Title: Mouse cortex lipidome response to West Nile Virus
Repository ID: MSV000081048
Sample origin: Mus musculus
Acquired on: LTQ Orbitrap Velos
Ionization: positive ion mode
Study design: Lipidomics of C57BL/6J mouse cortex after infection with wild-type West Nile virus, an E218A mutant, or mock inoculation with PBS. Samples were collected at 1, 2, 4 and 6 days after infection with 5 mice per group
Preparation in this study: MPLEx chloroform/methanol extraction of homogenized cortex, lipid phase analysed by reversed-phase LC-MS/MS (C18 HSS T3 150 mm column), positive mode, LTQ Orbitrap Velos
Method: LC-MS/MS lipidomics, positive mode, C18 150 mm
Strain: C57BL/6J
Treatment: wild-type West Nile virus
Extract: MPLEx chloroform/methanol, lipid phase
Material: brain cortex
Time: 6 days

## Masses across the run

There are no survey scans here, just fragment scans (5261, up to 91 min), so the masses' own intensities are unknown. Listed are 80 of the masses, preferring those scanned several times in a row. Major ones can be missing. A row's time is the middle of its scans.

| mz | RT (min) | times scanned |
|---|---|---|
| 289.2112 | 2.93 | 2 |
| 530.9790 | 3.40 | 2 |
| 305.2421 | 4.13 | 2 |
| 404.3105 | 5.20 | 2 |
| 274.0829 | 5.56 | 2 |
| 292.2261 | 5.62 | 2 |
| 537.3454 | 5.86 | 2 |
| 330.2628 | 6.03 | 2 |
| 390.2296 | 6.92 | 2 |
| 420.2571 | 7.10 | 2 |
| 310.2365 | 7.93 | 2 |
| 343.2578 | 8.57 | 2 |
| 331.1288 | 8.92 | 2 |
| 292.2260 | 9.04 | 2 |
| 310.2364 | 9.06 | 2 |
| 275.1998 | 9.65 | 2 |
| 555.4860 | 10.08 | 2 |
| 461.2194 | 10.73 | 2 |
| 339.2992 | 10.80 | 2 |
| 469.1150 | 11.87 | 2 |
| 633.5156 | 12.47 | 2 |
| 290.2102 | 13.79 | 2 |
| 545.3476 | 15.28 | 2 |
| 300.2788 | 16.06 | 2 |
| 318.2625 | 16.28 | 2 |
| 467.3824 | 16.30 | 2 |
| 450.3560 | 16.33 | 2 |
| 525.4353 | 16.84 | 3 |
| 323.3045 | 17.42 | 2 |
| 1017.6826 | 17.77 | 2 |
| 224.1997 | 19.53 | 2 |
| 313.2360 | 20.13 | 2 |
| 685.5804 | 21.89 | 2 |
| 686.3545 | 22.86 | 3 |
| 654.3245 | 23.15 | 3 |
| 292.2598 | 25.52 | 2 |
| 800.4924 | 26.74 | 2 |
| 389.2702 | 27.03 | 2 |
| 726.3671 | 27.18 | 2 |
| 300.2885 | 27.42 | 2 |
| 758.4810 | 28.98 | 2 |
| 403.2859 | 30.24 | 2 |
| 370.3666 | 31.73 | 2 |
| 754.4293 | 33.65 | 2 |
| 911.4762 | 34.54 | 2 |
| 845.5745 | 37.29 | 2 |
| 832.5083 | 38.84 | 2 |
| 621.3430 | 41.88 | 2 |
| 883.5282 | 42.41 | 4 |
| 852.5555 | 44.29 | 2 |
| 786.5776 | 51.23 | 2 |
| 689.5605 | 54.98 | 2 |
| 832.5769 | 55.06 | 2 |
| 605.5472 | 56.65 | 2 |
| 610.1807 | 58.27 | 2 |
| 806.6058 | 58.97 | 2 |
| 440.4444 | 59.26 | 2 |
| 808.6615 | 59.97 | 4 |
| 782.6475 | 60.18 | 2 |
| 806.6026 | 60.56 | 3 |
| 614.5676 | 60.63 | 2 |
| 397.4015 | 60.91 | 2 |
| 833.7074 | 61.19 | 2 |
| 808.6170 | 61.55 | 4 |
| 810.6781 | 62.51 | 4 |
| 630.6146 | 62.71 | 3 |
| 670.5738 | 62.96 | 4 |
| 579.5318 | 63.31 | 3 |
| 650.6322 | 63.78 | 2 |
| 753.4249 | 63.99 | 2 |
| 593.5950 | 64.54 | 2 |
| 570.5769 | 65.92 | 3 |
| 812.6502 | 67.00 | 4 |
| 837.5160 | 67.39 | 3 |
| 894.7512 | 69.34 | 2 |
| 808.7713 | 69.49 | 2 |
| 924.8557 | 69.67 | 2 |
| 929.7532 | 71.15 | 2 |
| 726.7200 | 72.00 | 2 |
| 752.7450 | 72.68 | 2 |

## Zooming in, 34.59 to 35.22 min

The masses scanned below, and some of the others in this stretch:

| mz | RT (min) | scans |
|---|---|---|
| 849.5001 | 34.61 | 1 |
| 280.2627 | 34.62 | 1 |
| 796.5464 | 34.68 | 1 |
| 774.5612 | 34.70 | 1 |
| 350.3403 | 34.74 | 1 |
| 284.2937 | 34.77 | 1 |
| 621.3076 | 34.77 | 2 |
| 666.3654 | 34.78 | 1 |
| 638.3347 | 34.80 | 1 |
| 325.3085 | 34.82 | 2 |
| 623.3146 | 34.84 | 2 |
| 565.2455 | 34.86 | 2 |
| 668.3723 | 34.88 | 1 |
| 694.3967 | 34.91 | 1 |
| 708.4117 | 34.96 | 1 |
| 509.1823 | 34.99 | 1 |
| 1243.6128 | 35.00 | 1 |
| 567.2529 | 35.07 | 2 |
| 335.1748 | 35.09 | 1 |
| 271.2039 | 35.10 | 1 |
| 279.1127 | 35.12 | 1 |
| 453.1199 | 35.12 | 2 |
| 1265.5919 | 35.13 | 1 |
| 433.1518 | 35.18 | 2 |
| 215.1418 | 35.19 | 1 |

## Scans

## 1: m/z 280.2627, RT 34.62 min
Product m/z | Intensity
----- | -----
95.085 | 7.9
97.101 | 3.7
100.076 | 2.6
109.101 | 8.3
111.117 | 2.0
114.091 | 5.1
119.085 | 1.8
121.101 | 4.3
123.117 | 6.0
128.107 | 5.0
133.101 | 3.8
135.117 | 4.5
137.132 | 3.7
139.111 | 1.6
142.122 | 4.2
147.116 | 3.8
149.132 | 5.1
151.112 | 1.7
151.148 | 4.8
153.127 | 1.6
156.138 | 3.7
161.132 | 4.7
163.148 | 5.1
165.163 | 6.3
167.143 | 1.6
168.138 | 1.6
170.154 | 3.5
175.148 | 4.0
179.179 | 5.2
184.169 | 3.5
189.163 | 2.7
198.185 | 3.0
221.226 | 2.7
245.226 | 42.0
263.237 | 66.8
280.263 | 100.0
The ion is C18H34NO+. Likely class: Fatty Acyls.
Assigned peaks: 95.085 C7H11+ (loss of C11H23NO); 97.101 C7H13+ (loss of C11H21NO); 109.101 C8H13+ (loss of C10H21NO); 114.091 C6H12NO+ (loss of C12H22); 121.101 C9H13+ (loss of C9H21NO); 123.117 C9H15+ (loss of C9H19NO); 128.107 C7H14NO+ (loss of C11H20); 133.101 C10H13+; 135.117 C10H15+ (loss of C8H19NO); 137.132 C10H17+ (loss of C8H17NO); 142.122 C8H16NO+ (loss of C10H18); 147.116 C11H15+; 149.132 C11H17+ (loss of C7H17NO); 151.148 C11H19+ (loss of C7H15NO); 156.138 C9H18NO+ (loss of C9H16); 163.148 C12H19+ (loss of C6H15NO); 165.163 C12H21+ (loss of C6H13NO); 170.154 C10H20NO+ (loss of C8H14); 179.179 C13H23+ (loss of C5H11NO); 184.169 C11H22NO+ (loss of C7H12); 198.185 C12H24NO+ (loss of C6H10); 221.226 C16H29+ (loss of C2H5NO); 245.226 C18H29+ (loss of H2O + NH3); 263.237 C18H31O+ (loss of NH3); 280.263 C18H34NO+ (precursor)

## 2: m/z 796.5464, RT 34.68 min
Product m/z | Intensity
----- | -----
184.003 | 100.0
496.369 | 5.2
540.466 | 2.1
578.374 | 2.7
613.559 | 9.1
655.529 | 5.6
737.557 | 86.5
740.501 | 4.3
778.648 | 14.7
Tentative composition C42H80NNaO9P+. This ion alone may not settle the call.

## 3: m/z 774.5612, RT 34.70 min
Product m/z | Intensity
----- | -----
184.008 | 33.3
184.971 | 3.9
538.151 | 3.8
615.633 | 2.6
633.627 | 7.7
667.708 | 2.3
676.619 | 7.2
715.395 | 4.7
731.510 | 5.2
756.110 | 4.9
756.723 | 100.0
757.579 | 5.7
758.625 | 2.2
Tentative composition C42H81NO9P+. Much of the strong signal is not assigned to this ion.

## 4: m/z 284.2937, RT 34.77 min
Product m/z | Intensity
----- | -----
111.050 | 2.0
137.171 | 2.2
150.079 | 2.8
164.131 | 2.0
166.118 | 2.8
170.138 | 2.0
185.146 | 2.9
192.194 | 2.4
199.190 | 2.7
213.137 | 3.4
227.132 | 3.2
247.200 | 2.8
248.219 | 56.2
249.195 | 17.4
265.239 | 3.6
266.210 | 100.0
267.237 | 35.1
Tentative composition C18H38NO+. A better scan would help confirm this. Much of the strong signal is not assigned to this ion.

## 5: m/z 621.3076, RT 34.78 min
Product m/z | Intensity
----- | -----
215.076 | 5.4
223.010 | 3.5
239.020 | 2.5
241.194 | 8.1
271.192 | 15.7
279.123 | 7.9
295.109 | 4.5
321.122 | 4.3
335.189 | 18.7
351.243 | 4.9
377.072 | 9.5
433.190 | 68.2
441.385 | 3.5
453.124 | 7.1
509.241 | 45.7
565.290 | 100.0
The ion is C33H51O7P2+. A better scan would help confirm this.

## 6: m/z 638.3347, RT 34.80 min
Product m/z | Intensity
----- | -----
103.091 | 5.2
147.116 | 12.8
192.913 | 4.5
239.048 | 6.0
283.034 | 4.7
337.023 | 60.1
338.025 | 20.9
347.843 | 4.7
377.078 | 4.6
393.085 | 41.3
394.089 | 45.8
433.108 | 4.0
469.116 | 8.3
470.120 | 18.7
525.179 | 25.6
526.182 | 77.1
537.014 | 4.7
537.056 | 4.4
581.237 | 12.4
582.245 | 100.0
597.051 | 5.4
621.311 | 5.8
Tentative composition C33H54NO7P2+. This ion alone may not settle the call. Much of the strong signal is not assigned to this ion.

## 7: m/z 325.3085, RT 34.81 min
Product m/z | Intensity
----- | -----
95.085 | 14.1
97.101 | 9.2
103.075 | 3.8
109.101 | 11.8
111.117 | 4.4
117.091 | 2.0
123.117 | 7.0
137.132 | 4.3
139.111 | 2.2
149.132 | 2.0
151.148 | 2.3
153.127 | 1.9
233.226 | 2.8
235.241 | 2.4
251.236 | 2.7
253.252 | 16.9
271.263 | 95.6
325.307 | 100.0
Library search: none. Ranked ion formulas (unconfirmed): C21H41O2+, score 0.88. Top candidate: [M+H]+ of C21H40O2. Assuming C21H41O2+: peaks explained: 271.263 C17H35O2+, 253.252 C17H33O+, 137.132 C10H17+, 123.117 C9H15+, 111.117 C8H15+, 109.101 C8H13+, 97.101 C7H13+, 95.085 C7H11+.

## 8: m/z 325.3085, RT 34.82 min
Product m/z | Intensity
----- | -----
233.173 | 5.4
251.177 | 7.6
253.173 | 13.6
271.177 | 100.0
The ion is C21H41O2+. A better scan would help confirm this. Much of the strong signal is not assigned to this ion.

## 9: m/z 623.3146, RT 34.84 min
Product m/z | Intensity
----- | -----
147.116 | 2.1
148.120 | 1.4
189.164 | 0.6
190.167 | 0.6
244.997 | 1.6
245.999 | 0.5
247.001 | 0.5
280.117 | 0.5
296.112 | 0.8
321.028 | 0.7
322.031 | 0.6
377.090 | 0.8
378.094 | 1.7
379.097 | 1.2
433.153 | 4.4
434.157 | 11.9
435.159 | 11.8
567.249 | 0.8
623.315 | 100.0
Tentative composition C33H51O7P2+. What was isolated is the M+2 isotope of that ion.

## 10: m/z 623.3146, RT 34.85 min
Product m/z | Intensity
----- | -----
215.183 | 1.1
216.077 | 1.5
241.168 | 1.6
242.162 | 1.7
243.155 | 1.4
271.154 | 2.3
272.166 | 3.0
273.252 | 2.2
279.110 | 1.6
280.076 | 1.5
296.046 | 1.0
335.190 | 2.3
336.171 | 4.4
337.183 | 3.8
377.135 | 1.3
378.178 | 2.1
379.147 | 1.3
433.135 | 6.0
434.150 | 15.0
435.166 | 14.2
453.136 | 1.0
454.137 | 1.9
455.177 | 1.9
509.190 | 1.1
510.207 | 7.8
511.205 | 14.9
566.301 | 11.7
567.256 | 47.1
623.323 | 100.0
Tentative composition C33H51O7P2+. What was isolated is the M+2 isotope of that ion.

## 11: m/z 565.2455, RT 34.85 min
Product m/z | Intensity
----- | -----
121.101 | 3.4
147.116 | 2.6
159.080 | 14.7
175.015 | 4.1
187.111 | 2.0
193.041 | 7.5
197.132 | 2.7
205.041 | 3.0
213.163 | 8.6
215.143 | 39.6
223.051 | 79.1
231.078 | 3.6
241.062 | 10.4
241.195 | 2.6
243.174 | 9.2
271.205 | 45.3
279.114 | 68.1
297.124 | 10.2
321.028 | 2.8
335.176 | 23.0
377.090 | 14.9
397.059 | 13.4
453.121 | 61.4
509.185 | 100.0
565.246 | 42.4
Tentative composition C29H43O7P2+.
Assigned peaks: 159.080 C11H11O+; 175.015 C6H8O4P+; 213.163 C16H21+; 215.143 C15H19O+; 223.051 C11H12O3P+; 241.062 C11H14O4P+; 243.174 C17H23O+; 271.205 C19H27O+; 279.114 C15H20O3P+; 297.124 C15H22O4P+; 335.176 C19H28O3P+; 377.090 C15H23O7P2+ (loss of C14H20); 397.059 C17H19O7P2+ (loss of C12H24); 453.121 C21H27O7P2+ (loss of C8H16); 509.185 C25H35O7P2+ (loss of C4H8); 565.246 C29H43O7P2+ (precursor)

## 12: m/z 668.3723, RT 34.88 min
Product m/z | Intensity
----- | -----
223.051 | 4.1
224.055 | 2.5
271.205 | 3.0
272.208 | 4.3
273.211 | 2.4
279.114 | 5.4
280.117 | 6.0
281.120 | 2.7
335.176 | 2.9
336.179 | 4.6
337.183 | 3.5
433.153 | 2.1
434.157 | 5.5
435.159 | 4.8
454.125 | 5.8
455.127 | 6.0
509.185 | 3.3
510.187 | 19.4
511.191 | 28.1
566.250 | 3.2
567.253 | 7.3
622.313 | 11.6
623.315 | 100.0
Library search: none. Ranked ion formulas (unconfirmed): C31H59NO12P+, score 0.17; C36H55NNaO9+, score 0.10. Losses from the precursor: C2H7N to 623.315.

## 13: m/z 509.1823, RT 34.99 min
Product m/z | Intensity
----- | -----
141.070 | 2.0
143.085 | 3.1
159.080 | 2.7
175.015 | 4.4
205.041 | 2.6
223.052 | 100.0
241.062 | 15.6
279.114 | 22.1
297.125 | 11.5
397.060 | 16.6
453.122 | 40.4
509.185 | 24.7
Reads as metal adduct ion.

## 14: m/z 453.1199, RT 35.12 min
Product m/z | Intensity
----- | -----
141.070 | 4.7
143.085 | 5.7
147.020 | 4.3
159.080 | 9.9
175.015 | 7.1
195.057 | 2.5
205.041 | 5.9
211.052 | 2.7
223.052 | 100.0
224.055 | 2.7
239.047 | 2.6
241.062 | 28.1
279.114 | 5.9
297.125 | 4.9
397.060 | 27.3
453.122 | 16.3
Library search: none. Formula: undetermined. Losses from the precursor: C4H8 to 397.060. Fragments with one fitting formula: 143.085 C11H11+.

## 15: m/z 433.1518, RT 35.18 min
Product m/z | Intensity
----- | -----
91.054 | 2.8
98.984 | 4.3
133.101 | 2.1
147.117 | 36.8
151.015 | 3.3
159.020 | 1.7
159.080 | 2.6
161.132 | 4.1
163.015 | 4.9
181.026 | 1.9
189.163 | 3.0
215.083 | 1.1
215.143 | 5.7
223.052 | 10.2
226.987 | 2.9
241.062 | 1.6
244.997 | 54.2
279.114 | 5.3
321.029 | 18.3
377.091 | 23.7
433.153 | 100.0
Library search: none. Ranked ion formulas (unconfirmed): C19H31O7P2+, score 0.25. Losses from the precursor: C4H8 to 377.091. Fragments with one fitting formula: 161.132 C12H17+, 147.117 C11H15+, 91.054 C7H7+.

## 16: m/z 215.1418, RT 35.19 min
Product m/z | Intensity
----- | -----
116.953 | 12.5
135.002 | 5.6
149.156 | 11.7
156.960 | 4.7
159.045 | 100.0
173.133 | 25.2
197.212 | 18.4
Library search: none. Formula: undetermined. Losses from the precursor: C2H2O to 173.133. Fragments with one fitting formula: 173.133 C13H17+.

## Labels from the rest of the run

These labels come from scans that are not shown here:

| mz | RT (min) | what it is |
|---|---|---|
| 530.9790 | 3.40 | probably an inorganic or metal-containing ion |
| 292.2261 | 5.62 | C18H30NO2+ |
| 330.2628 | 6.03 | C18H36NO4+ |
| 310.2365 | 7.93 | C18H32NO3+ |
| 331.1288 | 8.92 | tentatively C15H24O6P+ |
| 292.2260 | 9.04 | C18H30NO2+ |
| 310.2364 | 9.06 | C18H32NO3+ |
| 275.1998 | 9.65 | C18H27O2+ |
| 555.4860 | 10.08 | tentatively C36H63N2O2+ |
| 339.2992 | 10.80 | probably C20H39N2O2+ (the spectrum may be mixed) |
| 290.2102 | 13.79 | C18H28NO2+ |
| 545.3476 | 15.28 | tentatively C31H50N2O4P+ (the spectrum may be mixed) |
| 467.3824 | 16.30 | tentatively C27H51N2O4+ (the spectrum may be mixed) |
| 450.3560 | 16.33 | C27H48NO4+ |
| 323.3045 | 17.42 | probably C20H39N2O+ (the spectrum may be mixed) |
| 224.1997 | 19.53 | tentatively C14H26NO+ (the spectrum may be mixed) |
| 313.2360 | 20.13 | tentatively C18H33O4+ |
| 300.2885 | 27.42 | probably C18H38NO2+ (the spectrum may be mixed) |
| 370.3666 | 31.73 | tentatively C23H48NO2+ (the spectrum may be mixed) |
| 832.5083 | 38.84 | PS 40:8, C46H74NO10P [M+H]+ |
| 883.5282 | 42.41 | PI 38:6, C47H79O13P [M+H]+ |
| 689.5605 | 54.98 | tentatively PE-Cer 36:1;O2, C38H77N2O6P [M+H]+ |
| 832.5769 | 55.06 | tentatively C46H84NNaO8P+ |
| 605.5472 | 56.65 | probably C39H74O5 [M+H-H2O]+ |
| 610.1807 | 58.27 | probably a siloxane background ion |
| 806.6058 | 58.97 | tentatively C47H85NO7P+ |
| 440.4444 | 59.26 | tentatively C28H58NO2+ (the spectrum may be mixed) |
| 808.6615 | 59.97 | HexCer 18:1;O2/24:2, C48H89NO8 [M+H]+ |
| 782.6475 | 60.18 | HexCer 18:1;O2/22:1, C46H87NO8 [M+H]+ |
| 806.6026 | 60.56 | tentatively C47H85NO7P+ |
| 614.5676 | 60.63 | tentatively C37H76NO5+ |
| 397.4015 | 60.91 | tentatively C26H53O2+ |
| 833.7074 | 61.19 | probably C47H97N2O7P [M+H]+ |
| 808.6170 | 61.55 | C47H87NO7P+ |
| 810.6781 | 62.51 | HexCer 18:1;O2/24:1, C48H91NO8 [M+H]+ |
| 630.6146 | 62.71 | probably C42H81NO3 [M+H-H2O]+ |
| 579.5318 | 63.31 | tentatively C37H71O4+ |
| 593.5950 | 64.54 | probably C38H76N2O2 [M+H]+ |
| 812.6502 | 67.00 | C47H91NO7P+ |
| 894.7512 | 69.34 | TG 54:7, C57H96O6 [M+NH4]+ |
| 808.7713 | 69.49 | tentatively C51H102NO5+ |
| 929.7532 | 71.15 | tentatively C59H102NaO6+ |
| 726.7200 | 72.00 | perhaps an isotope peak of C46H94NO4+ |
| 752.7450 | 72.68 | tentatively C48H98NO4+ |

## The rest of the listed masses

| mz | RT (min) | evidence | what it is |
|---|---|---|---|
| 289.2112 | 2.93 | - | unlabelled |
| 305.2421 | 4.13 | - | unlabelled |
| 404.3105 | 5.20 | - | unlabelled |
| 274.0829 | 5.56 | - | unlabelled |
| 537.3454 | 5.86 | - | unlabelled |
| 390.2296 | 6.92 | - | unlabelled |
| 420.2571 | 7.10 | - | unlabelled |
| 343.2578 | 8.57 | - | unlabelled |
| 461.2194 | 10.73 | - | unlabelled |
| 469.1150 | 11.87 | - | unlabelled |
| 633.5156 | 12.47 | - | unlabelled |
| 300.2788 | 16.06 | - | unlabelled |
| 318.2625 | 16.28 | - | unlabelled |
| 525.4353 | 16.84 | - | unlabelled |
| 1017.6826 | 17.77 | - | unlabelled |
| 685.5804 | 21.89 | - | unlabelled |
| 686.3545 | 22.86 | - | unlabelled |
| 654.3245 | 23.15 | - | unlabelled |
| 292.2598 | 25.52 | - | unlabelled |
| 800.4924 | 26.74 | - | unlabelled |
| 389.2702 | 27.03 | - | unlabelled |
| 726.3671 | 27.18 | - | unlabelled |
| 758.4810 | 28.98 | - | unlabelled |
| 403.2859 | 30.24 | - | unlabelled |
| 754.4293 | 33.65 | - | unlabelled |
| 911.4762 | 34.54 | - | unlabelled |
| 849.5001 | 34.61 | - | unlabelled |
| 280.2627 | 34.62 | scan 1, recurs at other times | C18H34NO+ (perhaps background, or a peak's tail) |
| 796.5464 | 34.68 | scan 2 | tentatively C42H80NNaO9P+ |
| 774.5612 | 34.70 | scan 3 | tentatively C42H81NO9P+ (the spectrum may be mixed) |
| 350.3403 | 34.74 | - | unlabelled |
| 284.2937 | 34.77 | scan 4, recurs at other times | tentatively C18H38NO+ (the spectrum may be mixed) (perhaps background, or a peak's tail) |
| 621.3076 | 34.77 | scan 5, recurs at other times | probably C33H51O7P2+ (perhaps background, or a peak's tail) |
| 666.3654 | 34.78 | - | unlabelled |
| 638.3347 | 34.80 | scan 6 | tentatively C33H54NO7P2+ (the spectrum may be mixed) |
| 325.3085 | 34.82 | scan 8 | probably C21H41O2+ (the spectrum may be mixed) |
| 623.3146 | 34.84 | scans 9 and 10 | perhaps an isotope peak of C33H51O7P2+ |
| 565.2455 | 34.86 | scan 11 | tentatively C29H43O7P2+ |
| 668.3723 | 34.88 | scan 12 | unlabelled |
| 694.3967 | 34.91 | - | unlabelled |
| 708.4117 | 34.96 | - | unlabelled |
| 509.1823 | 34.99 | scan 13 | probably a metal adduct ion |
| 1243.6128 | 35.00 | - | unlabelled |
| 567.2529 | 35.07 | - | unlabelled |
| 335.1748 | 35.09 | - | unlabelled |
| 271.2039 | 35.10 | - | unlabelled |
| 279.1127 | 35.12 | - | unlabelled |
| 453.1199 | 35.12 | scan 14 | unlabelled |
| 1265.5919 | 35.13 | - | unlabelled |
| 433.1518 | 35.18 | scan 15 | unlabelled |
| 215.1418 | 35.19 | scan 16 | unlabelled |
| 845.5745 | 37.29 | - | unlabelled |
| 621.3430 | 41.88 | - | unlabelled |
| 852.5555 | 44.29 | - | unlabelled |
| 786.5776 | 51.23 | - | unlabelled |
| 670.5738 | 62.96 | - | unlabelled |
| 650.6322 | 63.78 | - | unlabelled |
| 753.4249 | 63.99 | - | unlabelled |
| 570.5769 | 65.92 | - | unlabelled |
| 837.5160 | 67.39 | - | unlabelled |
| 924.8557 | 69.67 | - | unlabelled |